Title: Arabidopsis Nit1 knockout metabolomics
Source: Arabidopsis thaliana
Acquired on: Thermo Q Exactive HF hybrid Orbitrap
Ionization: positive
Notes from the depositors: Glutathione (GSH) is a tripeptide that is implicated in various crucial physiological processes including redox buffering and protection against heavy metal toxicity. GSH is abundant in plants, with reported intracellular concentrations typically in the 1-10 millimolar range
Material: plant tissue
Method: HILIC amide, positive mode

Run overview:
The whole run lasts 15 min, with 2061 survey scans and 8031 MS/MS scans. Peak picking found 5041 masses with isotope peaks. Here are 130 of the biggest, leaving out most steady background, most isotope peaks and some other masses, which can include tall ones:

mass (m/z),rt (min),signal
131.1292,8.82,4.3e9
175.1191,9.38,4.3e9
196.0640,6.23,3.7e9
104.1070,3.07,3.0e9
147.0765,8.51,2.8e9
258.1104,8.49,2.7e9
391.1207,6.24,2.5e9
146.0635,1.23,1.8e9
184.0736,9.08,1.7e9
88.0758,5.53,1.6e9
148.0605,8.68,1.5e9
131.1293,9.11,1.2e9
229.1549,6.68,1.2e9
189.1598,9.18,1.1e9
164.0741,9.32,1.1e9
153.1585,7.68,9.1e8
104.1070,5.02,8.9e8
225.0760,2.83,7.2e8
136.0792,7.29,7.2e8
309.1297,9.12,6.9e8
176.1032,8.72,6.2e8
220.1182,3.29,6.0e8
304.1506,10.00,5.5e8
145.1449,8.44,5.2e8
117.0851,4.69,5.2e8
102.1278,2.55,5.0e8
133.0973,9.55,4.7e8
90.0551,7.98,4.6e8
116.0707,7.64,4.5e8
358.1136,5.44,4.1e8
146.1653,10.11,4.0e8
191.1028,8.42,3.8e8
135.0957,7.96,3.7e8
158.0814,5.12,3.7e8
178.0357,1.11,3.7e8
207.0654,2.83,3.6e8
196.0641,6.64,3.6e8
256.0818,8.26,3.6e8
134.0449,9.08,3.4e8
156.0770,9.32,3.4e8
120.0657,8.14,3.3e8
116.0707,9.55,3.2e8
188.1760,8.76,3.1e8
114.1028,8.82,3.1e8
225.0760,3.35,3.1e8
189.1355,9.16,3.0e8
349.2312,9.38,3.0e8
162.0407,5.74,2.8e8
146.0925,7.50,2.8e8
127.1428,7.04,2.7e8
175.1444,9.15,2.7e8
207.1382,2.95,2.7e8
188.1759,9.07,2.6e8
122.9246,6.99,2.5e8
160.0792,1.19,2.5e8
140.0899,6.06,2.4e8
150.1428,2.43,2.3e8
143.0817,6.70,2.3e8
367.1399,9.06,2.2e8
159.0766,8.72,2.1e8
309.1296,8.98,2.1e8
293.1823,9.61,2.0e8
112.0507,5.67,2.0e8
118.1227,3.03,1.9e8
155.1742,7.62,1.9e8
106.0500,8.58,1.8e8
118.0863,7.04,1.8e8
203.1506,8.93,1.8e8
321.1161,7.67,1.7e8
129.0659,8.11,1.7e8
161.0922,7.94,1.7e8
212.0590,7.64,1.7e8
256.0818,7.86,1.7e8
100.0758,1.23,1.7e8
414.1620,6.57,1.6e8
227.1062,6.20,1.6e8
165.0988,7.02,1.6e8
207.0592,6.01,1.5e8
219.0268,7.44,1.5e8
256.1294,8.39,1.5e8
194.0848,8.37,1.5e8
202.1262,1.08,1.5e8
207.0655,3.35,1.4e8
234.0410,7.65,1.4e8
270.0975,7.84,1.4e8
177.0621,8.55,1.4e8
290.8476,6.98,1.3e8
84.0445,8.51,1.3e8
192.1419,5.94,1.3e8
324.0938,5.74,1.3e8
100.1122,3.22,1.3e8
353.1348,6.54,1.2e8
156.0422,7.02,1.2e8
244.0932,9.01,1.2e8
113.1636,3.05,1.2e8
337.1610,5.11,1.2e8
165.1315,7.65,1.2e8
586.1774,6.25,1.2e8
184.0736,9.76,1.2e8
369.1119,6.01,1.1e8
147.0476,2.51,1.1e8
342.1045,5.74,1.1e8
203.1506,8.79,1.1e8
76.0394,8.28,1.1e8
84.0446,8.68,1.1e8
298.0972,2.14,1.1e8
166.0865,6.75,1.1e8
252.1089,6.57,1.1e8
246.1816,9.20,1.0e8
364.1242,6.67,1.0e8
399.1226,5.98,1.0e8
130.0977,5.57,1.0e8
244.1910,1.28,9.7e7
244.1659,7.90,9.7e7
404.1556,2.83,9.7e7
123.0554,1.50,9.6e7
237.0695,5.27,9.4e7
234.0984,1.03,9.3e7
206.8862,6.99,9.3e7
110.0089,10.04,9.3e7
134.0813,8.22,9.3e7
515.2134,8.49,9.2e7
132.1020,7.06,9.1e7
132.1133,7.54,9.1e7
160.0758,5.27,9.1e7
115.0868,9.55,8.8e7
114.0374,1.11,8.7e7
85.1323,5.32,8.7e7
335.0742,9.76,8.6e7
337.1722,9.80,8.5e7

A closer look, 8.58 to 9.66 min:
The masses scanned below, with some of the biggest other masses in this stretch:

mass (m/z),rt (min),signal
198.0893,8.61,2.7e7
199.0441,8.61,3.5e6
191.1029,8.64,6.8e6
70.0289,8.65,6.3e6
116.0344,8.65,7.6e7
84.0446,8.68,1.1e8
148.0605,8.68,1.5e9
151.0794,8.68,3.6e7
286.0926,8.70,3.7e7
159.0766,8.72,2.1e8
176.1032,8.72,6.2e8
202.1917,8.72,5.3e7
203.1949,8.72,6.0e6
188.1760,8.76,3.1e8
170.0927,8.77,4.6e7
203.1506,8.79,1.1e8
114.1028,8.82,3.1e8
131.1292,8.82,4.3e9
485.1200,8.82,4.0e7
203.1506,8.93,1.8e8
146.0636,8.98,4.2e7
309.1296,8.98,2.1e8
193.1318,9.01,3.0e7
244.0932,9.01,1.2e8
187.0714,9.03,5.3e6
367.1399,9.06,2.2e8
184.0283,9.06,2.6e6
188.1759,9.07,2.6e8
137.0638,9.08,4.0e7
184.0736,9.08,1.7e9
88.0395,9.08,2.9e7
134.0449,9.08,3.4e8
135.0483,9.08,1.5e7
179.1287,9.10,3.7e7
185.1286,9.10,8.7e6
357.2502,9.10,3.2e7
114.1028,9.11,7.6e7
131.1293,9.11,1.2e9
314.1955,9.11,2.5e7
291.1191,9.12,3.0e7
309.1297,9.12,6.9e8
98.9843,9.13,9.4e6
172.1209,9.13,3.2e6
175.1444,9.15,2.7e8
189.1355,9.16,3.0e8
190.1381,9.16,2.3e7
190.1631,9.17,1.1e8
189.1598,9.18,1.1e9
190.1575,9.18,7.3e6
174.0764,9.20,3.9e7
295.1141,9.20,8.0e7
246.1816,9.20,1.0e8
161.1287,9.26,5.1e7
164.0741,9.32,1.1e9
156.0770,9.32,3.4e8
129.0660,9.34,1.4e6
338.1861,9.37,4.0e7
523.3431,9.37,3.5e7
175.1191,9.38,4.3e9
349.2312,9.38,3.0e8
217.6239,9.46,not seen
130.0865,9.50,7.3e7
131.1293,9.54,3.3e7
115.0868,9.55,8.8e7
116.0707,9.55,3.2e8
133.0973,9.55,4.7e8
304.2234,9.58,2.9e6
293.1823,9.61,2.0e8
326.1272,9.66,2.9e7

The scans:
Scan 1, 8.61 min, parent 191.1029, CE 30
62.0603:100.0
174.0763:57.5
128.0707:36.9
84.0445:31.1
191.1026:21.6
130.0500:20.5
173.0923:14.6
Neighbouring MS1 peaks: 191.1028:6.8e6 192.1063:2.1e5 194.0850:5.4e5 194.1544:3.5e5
[M+H]+ of C7H14N2O4; best candidate, uncertain: n5-(2-hydroxyethyl)-l-glutamine, NC(CCC(=O)NCCO)C(=O)O. Likely class: Carboxylic acids and derivatives.
Possible structures for C7H14N2O4 [M+H]+ (probability): n5-(2-hydroxyethyl)-l-glutamine, NC(CCC(=O)NCCO)C(=O)O: 0.65; 2-amino-5-(2-aminoethoxy)-5-oxopentanoic acid, NCCOC(=O)CCC(N)C(=O)O: 0.12; none of these: 0.23
Peak assignments: 62.0603 C2H8NO+; 84.0445 C4H6NO+; 128.0707 C6H10NO2+ (CH5NO2 lost); 130.0500 C5H8NO3+ (C2H7NO lost); 173.0923 C7H13N2O3+ (H2O lost); 174.0763 C7H12NO4+ (NH3 lost); 191.1026 C7H15N2O4+ (precursor)

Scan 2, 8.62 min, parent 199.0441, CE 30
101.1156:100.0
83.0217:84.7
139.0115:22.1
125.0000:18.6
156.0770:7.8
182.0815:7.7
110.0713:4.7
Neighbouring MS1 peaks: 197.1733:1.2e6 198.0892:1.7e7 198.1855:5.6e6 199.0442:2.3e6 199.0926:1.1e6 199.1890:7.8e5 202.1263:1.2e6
Composition C4H8N4NaO4+; not identified further.

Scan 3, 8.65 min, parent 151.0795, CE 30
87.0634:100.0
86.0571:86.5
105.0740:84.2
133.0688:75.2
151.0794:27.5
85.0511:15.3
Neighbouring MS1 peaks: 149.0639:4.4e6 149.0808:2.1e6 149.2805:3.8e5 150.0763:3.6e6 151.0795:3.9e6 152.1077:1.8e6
Best ion formula, uncertain: C5H12NO4+. The selected precursor is its M+1 isotope peak.

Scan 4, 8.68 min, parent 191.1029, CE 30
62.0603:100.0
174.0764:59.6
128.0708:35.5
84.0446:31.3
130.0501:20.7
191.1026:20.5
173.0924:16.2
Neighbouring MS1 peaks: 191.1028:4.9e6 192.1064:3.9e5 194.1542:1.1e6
[M+H]+ of C7H14N2O4; best candidate, uncertain: n5-(2-hydroxyethyl)-l-glutamine, NC(CCC(=O)NCCO)C(=O)O. Likely class: Carboxylic acids and derivatives.
Possible structures for C7H14N2O4 [M+H]+ (probability): n5-(2-hydroxyethyl)-l-glutamine, NC(CCC(=O)NCCO)C(=O)O: 0.65; 2-amino-5-(2-aminoethoxy)-5-oxopentanoic acid, NCCOC(=O)CCC(N)C(=O)O: 0.12; none of these: 0.23
Peak assignments: 62.0603 C2H8NO+; 84.0446 C4H6NO+; 128.0708 C6H10NO2+ (CH5NO2 lost); 130.0501 C5H8NO3+ (C2H7NO lost); 173.0924 C7H13N2O3+ (H2O lost); 174.0764 C7H12NO4+ (NH3 lost); 191.1026 C7H15N2O4+ (precursor)

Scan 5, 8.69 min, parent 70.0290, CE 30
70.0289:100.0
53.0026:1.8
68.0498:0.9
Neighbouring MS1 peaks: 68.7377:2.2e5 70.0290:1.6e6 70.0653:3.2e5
Composition C3H4NO+; not identified further.
Peak assignments: 53.0026 C3HO+ (NH3 lost); 70.0289 C3H4NO+ (precursor)

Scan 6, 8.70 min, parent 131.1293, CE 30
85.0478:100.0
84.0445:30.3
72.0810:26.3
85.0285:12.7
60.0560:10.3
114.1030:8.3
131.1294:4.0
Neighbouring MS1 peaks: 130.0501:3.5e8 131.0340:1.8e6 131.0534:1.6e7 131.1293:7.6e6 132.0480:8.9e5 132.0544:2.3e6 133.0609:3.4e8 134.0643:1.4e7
Composition C5H15N4+; not identified further. Some main peaks are unassigned, so the spectrum may be mixed. The spectrum may be mixed.

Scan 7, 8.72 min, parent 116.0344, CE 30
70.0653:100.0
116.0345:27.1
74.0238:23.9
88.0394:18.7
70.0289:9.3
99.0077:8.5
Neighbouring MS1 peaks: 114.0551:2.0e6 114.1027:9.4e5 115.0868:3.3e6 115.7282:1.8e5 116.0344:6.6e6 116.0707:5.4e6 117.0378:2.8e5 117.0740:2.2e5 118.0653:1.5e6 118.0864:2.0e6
Composition C4H6NO3+; not identified further. Some main peaks are unassigned, so the spectrum may be mixed.

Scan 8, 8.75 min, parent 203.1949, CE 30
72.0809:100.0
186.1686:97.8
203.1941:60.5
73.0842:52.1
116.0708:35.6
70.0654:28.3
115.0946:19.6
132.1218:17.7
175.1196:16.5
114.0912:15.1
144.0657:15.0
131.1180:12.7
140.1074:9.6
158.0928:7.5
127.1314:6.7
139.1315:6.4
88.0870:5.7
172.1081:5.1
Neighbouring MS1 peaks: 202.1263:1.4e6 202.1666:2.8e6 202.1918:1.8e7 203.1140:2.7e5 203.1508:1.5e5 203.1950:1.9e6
Composition C10H24N3O+; not identified further. The selected precursor is its M+1 isotope peak.

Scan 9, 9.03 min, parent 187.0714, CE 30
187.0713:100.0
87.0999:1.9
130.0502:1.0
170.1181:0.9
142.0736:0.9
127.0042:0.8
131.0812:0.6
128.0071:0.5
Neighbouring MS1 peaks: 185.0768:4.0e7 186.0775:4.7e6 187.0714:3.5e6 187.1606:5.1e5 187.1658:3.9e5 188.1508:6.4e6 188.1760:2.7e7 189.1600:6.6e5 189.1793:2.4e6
Composition C7H11N2O4+; not identified further. A better scan would help confirm this.

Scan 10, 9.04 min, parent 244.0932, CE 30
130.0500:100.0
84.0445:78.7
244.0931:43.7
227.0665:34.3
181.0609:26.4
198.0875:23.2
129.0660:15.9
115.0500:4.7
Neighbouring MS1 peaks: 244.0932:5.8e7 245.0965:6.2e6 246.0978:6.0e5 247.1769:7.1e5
Likely gamma-Glutamyl-beta-cyanoalanine, N#CCC(NC(=O)CCC(N)C(=O)O)C(=O)O (C9H13N3O5, [M+H]+). Likely class: Carboxylic acids and derivatives.
Possible structures for C9H13N3O5 [M+H]+ (probability): gamma-Glutamyl-beta-cyanoalanine, N#CCC(NC(=O)CCC(N)C(=O)O)C(=O)O: 0.74; none of these: 0.26
Peak assignments: 84.0445 C4H6NO+; 115.0500 C4H7N2O2+ (*NC(CC#N)C(=O)O); 129.0660 C5H9N2O2+; 130.0500 C5H8NO3+ (*C(=O)CCC(N)C(=O)O); 181.0609 C8H9N2O3+ (CH5NO2 lost); 198.0875 C8H12N3O3+ (CH2O2 lost); 227.0665 C9H11N2O5+ (NH3 lost); 244.0931 C9H14N3O5+ (precursor)

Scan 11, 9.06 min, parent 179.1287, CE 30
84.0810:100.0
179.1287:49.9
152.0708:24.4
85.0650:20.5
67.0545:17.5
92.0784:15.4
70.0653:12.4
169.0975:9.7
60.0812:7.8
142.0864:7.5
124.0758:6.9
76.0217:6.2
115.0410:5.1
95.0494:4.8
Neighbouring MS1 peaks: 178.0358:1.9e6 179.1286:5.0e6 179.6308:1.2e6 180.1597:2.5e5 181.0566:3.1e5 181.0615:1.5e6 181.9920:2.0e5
Reads as multiply charged ion. This ion alone may not settle the call.

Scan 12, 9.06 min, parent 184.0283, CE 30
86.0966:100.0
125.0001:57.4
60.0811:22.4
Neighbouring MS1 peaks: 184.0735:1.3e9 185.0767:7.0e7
Low-mass fragments fit 60.0811 C3H10N+. The spectrum may be mixed.

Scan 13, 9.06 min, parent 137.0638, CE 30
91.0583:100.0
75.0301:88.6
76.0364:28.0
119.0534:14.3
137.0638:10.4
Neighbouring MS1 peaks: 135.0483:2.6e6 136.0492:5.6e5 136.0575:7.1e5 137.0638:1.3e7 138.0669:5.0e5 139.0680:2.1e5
Precursor loses H2O to 119.0534, CH2O2 to 91.0583.

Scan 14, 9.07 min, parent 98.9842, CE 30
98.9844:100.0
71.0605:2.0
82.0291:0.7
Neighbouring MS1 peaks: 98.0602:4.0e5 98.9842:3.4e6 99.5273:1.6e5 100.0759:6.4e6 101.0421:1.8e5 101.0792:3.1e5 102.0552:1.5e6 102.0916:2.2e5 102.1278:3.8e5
Composition H4O4P+; not identified further. Possibly formed in the source.

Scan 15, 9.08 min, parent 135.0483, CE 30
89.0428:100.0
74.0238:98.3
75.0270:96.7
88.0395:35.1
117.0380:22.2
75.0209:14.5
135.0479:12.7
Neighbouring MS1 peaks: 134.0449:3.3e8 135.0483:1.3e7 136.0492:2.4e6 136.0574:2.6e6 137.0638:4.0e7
Composition C4H8NO4+; not identified further. The selected precursor is its M+1 isotope peak.

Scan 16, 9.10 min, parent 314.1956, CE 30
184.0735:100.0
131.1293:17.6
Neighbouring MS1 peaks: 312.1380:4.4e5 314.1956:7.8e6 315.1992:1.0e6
Ranked ion formulas (unconfirmed): C15H25N5NaO+, score 0.18. Low-mass fragments fit 131.1293 C5H15N4+.

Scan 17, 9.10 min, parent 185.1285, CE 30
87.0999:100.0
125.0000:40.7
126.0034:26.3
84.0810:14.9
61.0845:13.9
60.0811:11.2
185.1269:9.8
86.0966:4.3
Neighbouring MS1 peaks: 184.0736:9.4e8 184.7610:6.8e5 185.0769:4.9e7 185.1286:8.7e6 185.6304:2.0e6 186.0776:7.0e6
Best ion formula, uncertain: C9H17N2O2+. The spectrum may be mixed.

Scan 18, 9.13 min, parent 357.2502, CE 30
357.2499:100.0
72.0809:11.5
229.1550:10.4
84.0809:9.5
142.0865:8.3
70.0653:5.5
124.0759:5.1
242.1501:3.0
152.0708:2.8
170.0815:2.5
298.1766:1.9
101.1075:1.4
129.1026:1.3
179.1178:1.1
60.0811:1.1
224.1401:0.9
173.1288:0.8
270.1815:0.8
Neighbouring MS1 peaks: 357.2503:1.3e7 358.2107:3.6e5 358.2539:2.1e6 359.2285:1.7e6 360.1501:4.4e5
Ion C17H33N4O4+, likely [M+H]+ of C17H32N4O4; structure open. This spectrum alone may not be enough to confirm it.
Peak assignments: 60.0811 C3H10N+; 70.0653 C4H8N+; 72.0809 C4H10N+; 84.0809 C5H10N+; 101.1075 C5H13N2+; 124.0759 C7H10NO+; 129.1026 C6H13N2O+; 142.0865 C7H12NO2+; 152.0708 C8H10NO2+; 170.0815 C8H12NO3+; 173.1288 C8H17N2O2+; 179.1178 C10H15N2O+; 224.1401 C11H18N3O2+; 229.1550 C11H21N2O3+; 242.1501 C11H20N3O3+; 270.1815 C13H24N3O3+ (C4H9NO lost); 298.1766 C14H24N3O4+ (C3H9N lost); 357.2499 C17H33N4O4+ (precursor)

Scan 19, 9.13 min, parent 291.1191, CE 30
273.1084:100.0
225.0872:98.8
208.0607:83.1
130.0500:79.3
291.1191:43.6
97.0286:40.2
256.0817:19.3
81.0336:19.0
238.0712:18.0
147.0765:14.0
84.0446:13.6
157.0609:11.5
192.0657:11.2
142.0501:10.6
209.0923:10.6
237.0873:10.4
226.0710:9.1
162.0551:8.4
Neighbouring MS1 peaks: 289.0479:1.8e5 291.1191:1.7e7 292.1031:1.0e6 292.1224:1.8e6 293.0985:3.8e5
Ion C11H19N2O7+, likely [M+H]+ of C11H18N2O7; structure open. Likely class: Carboxylic acids and derivatives.
Possible structures (probability): Chrysopine, NC(=O)CCC1NCC2(OCC(O)C(O)C2O)OC1=O as [M+H]+: 0.25; NC(=O)CCC(NCC(=O)C(O)C(O)C(O)CO)C(=O)O as [M+H-H2O]+: 0.21; none of these: 0.54
Peak assignments: 81.0336 C5H5O+; 84.0446 C4H6NO+; 97.0286 C5H5O2+; 130.0500 C5H8NO3+; 142.0501 C6H8NO3+; 147.0765 C5H11N2O3+; 157.0609 C6H9N2O3+; 162.0551 C9H8NO2+; 192.0657 C10H10NO3+; 208.0607 C10H10NO4+; 209.0923 C10H13N2O3+; 225.0872 C10H13N2O4+; 226.0710 C10H12NO5+; 237.0873 C11H13N2O4+ (3 H2O lost); 238.0712 C11H12NO5+ (2 H2O + NH3 lost); 256.0817 C11H14NO6+ (H2O + NH3 lost); 273.1084 C11H17N2O6+ (H2O lost); 291.1191 C11H19N2O7+ (precursor)

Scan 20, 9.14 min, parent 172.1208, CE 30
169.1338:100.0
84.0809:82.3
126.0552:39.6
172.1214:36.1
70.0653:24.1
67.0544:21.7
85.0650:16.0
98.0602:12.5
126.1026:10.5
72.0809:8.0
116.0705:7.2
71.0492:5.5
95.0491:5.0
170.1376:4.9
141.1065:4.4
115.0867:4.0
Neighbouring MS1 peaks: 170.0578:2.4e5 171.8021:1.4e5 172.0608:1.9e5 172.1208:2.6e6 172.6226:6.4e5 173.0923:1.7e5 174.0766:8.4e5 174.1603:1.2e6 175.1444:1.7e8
Low-mass fragments fit 126.1026 C6H12N3+, 116.0705 C5H10NO2+, 98.0602 C5H8NO+.

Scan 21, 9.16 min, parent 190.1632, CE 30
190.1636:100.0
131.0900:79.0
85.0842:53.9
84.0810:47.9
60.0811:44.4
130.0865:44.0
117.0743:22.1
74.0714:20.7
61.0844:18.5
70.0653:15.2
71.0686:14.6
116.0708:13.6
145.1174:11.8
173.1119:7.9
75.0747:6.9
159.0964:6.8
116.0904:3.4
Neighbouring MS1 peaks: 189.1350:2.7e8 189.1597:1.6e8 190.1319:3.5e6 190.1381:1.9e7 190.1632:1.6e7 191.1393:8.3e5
Composition C9H21N2O2+; not identified further. The selected precursor is its M+1 isotope peak. The spectrum may be mixed.

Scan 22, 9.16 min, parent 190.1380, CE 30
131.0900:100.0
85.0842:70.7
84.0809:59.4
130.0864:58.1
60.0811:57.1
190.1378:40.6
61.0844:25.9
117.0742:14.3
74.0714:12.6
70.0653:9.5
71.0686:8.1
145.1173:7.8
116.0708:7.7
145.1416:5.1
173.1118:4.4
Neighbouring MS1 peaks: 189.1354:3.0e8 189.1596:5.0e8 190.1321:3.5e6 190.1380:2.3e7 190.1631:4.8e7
Composition C7H17N4O2+; not identified further. The selected precursor is its M+1 isotope peak. The spectrum may be mixed.

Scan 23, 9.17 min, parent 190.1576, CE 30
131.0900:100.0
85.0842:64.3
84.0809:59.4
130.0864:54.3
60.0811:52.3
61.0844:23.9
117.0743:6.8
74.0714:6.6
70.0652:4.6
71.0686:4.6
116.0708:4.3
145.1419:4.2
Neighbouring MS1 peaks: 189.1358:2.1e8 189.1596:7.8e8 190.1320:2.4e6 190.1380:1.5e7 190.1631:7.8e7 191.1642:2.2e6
Low-mass fragments fit 84.0809 C5H10N+, 60.0811 C3H10N+. The spectrum may be mixed.

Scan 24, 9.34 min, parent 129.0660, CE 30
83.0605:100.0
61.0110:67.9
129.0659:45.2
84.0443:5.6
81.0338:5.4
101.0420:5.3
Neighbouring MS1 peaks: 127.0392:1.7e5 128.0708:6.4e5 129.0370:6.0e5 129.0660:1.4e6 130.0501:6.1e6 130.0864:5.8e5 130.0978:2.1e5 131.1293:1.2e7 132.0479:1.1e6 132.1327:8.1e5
Ion C5H9N2O2+, likely [M+H]+ of C5H8N2O2; structure open. Likely class: Carboxylic acids and derivatives.
Possible structures for C5H8N2O2 [M+H]+ (probability): 2-Amino-4-cyanobutanoic acid, N#CCCC(N)C(=O)O: 0.13; 5-amino-3,4-dihydro-2H-pyrrole-2-carboxylic acid, NC1=NC(C(=O)O)CC1: 0.10; N=C1CNC(C(=O)O)C1 (in silico): 0.07; none of these: 0.70
Peak assignments: 83.0605 C4H7N2+ (CH2O2 lost); 84.0443 C4H6NO+ (CH3NO lost); 129.0659 C5H9N2O2+ (precursor)

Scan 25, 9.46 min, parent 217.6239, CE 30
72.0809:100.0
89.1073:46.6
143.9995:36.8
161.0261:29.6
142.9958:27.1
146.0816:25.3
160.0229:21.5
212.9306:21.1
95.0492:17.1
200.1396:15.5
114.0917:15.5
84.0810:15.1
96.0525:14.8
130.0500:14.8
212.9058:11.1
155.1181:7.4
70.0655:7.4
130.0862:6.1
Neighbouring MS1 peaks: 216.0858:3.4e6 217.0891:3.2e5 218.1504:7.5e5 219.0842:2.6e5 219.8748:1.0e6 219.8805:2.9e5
No annotation.

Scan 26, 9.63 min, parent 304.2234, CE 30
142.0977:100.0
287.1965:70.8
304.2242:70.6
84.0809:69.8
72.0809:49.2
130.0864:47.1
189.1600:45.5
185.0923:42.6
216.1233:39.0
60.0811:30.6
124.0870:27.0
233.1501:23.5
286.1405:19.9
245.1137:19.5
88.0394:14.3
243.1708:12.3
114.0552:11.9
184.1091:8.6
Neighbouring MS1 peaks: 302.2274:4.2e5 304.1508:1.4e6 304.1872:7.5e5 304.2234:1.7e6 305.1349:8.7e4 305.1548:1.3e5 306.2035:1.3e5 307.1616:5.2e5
Ion C14H30N3O4+, likely [M+H]+ of C14H29N3O4; structure open. The spectrum may be mixed.
Peak assignments: 60.0811 C3H10N+; 72.0809 C4H10N+; 84.0809 C5H10N+; 88.0394 C3H6NO2+; 114.0552 C5H8NO2+; 124.0870 C6H10N3+; 130.0864 C6H12NO2+; 142.0977 C6H12N3O+; 189.1600 C9H21N2O2+; 216.1233 C10H18NO4+ (C4H12N2 lost); 233.1501 C10H21N2O4+ (C4H9N lost); 243.1708 C12H23N2O3+ (C2H7NO lost); 287.1965 C14H27N2O4+ (NH3 lost); 304.2242 C14H30N3O4+ (precursor)

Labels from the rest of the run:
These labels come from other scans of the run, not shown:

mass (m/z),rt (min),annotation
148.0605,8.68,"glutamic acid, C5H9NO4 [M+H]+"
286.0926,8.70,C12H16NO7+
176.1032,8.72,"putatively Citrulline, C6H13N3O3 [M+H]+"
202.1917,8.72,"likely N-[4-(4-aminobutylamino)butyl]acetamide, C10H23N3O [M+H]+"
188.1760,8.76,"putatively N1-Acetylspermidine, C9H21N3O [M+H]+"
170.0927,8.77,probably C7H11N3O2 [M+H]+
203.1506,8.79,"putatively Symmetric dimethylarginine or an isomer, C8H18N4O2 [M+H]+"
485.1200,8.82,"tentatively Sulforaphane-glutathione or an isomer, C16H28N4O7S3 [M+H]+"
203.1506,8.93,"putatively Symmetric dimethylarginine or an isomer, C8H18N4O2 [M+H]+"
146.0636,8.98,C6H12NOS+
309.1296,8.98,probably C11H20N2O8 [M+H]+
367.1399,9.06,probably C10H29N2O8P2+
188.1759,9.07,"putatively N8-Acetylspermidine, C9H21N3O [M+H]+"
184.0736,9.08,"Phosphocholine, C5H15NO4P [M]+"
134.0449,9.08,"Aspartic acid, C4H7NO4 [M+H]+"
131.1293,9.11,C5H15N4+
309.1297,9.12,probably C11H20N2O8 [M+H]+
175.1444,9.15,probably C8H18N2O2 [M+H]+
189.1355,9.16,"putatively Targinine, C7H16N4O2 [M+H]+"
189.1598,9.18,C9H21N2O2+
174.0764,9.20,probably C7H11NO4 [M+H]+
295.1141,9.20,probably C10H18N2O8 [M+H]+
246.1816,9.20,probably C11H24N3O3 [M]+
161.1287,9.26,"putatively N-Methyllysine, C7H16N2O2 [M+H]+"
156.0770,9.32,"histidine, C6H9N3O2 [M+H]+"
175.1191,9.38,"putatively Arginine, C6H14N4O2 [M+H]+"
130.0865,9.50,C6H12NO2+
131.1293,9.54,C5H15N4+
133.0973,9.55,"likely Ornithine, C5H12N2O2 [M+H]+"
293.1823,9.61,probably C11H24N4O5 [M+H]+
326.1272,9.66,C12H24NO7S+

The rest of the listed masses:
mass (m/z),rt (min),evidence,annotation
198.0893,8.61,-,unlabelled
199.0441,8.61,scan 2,probably C4H8N4NaO4+
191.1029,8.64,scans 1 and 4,"tentatively n5-(2-hydroxyethyl)-l-glutamine, C7H14N2O4 [M+H]+"
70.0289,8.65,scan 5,C3H4NO+
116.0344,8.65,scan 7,probably C4H6NO3+ (the spectrum may be mixed)
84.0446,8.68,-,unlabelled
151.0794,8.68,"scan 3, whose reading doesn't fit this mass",unlabelled
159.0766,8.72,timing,probably [M+H-NH3]+ of the molecule that gives 176.1032 (putatively Citrulline)
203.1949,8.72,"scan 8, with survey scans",probably an isotope peak of 202.1917
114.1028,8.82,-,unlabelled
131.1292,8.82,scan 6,probably C5H15N4+ (the spectrum may be mixed)
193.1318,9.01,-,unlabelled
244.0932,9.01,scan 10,"likely gamma-Glutamyl-beta-cyanoalanine, C9H13N3O5 [M+H]+"
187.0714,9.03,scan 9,probably C7H11N2O4+
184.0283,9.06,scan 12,unlabelled
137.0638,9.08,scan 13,unlabelled
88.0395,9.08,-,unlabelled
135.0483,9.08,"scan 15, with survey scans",probably an isotope peak of 134.0449
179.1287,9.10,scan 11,probably a multiply charged ion
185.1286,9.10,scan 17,tentatively C9H17N2O2+ (the spectrum may be mixed)
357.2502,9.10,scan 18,probably C17H32N4O4 [M+H]+
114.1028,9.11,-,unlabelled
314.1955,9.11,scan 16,unlabelled
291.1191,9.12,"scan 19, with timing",probably [M+H-H2O]+ of the molecule that gives 309.1297 (C11H20N2O8)
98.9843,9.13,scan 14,probably H4O4P+
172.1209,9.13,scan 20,unlabelled
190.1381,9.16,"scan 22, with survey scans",probably an isotope peak of 189.1355
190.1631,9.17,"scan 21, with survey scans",probably an isotope peak of 189.1598
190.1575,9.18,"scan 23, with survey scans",probably an isotope peak of 189.1598
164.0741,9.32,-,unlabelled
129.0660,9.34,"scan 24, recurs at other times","probably C5H8N2O2 [M+H]+ (perhaps background, or a peak's tail)"
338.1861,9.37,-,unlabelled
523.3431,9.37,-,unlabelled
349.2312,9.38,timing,probably [2M+H]+ of the molecule that gives 175.1191 (putatively Arginine)
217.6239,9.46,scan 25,unlabelled
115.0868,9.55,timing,probably [M+H-H2O]+ of the molecule that gives 133.0973 (likely Ornithine)
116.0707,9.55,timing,probably [M+H-NH3]+ of the molecule that gives 133.0973 (likely Ornithine)
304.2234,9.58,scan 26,probably C14H29N3O4 [M+H]+ (the spectrum may be mixed)

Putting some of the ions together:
- At 8.72 min, 2 masses probably come from one molecule, putatively Citrulline (C6H13N3O3): 176.1032 [M+H]+ and 159.0766 [M+H-NH3]+.
- At 9.12 min, 2 masses probably come from one molecule, C11H20N2O8: 309.1297 [M+H]+ and 291.1191 [M+H-H2O]+.
- At 9.38 min, 2 masses probably come from one molecule, putatively Arginine (C6H14N4O2): 175.1191 [M+H]+ and 349.2312 [2M+H]+.
- At 9.55 min, 3 masses probably come from one molecule, likely Ornithine (C5H12N2O2): 133.0973 [M+H]+, 115.0868 [M+H-H2O]+ and 116.0707 [M+H-NH3]+.